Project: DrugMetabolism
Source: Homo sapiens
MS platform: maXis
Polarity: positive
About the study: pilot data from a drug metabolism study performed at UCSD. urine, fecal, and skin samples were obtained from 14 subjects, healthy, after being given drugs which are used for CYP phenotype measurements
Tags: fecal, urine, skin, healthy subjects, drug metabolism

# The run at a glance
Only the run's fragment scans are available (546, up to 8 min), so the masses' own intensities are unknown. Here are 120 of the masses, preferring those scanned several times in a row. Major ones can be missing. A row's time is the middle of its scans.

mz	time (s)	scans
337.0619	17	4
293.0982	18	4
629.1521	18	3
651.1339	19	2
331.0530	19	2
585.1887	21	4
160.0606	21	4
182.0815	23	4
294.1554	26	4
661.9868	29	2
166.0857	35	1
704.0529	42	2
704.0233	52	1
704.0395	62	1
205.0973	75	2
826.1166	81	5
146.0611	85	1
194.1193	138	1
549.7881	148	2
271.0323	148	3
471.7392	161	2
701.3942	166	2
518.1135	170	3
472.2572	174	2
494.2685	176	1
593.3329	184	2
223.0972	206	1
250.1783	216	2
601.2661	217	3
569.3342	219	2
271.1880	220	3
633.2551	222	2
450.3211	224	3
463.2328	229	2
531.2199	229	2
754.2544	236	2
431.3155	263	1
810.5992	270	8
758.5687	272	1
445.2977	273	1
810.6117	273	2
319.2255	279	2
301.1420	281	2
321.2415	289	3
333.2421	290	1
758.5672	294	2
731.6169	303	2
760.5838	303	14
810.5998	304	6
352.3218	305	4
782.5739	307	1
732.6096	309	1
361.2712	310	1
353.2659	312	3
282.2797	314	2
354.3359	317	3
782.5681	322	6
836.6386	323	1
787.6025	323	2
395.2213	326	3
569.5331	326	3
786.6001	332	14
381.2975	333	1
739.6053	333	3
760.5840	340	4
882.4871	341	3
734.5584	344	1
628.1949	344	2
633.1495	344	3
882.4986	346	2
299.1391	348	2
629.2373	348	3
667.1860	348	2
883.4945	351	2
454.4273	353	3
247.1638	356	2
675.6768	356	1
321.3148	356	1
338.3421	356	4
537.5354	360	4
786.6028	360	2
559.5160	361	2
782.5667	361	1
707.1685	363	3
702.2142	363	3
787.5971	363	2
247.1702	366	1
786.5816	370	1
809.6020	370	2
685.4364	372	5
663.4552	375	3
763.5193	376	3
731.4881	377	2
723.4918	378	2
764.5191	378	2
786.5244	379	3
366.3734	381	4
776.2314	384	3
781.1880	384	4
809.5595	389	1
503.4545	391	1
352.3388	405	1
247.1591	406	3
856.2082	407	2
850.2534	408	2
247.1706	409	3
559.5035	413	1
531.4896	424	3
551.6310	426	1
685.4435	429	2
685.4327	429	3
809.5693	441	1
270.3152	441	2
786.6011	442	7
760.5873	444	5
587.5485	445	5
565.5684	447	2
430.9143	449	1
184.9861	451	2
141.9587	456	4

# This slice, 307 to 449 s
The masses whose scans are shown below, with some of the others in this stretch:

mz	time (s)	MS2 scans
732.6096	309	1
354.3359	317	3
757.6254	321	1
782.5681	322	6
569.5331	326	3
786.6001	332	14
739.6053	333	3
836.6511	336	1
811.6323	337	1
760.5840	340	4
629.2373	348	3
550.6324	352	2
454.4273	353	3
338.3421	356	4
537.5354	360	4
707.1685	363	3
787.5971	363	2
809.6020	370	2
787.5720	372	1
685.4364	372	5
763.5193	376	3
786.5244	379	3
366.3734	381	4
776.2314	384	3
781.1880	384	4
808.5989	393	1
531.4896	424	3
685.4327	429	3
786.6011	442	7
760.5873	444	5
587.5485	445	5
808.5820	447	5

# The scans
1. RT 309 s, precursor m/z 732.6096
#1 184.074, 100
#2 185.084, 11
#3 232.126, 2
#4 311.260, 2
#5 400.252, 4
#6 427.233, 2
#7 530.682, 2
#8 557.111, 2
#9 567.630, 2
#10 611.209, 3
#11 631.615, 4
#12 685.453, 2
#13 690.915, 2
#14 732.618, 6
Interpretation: Best ion formula, uncertain: C41H84N2O6P+. The selected precursor is its M+1 isotope peak. Confidence 0.63.

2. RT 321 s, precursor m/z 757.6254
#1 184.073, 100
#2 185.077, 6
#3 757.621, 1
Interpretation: C43H86N2O6P+; most likely C43H85N2O6P as [M+H]+. No structure assigned. This scan alone may not settle the call. Confidence 0.85.

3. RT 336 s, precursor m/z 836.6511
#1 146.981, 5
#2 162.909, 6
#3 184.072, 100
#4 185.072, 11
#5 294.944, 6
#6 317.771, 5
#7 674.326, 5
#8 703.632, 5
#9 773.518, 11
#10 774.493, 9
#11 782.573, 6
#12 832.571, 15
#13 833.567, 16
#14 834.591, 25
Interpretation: Best ion formula, uncertain: C49H91NO7P+. Confidence 0.58.
Peak assignments:
184.072 C5H15NO4P+

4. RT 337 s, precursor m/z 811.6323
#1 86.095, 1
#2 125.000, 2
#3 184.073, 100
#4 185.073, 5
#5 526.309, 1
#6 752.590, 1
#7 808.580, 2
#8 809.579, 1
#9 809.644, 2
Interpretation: Best ion formula, uncertain: C46H88N2O7P+. Confidence 0.60.

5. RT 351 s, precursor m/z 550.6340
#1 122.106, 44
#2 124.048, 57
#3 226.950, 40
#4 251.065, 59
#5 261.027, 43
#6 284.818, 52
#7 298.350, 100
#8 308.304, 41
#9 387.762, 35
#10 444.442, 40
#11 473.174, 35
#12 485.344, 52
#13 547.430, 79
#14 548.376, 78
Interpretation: Best ion formula, uncertain: C38H80N+. This scan alone may not settle the call.

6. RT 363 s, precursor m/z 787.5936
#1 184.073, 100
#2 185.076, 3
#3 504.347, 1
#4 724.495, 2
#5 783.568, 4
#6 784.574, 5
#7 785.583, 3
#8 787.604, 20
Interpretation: Best ion formula, uncertain: C43H84N2O8P+. This scan alone may not settle the call. Confidence 0.73.

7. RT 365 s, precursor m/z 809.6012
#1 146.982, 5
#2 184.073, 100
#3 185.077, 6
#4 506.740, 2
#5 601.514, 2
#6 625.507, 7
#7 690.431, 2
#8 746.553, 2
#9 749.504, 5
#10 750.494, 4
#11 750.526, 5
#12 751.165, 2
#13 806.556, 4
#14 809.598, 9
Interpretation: A weak lead: PC 34:1;O2, C42H82NO10P, [M+NH4]+. Confidence 0.56.
Peak assignments:
809.598 C42H86N2O10P+ (precursor)
750.526 C39H77NO10P+ loss of C3H9N
146.982 C4H4O4P+

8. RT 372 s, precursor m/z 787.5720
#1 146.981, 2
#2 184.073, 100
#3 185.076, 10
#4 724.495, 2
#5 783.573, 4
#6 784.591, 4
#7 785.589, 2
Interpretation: Best ion formula, uncertain: C43H81NO9P+.

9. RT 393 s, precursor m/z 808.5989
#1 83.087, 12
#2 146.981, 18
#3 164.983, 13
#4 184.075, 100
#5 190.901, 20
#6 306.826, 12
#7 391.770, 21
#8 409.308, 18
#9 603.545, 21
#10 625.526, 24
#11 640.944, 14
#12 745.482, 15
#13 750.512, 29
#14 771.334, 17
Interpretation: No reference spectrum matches. No formula scored well. Fragments with one fitting formula: 83.087 C6H11+.

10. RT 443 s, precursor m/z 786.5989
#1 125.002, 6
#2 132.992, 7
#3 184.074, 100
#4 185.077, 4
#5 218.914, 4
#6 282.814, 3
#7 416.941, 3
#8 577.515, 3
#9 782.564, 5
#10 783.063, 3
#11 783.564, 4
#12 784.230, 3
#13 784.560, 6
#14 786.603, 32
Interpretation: Lipid: PC 36:2 (C44H84NO8P, [M+H]+).

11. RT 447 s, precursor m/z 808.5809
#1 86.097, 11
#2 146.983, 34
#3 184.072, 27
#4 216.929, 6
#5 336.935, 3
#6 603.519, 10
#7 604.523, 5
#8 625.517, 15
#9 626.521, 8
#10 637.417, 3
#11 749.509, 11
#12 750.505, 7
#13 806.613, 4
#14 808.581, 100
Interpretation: Elutes with scan 10, and together they fit one molecule, C44H84NO8P, as [M+H]+ there and [M+Na]+ here. The ion is then C44H84NNaO8P+.
Peak assignments:
808.581 C44H84NNaO8P+ (precursor)
750.505 C40H74NNaO8P+ loss of C4H10
749.509 C41H75NaO8P+ loss of C3H9N
637.417 C34H63NaO7P+
146.983 C4H4O4P+
86.097 C5H12N+

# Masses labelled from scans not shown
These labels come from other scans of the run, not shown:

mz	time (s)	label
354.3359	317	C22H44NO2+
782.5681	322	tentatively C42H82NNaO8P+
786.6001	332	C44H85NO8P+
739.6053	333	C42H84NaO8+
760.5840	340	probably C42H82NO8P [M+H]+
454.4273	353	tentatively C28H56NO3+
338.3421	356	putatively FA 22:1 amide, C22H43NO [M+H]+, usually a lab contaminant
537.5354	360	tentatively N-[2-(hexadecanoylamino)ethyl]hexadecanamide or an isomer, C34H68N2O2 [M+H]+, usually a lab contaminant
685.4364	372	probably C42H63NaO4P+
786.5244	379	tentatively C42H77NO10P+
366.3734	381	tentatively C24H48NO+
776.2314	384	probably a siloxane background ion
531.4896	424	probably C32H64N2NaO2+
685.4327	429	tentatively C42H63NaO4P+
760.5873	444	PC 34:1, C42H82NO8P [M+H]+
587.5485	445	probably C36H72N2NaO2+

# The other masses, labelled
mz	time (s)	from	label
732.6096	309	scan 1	perhaps an isotope peak of C41H84N2O6P+
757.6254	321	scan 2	probably C43H85N2O6P [M+H]+
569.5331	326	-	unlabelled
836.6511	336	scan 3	tentatively C49H91NO7P+
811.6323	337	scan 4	tentatively C46H88N2O7P+
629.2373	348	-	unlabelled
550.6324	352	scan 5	tentatively C38H80N+
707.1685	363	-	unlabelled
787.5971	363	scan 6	tentatively C43H84N2O8P+
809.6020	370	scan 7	tentatively PC 34:1;O2, C42H82NO10P [M+NH4]+
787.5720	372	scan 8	perhaps an isotope peak of C43H81NO9P+
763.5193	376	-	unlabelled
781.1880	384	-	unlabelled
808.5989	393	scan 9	unlabelled
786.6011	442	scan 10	PC 36:2, C44H84NO8P [M+H]+
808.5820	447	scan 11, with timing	probably [M+Na]+ of the molecule that gives 786.6011 (PC 36:2)

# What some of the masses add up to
- At 442 s, 2 masses probably come from one molecule, PC 36:2 (C44H84NO8P): 786.6011 [M+H]+ and 808.5820 [M+Na]+.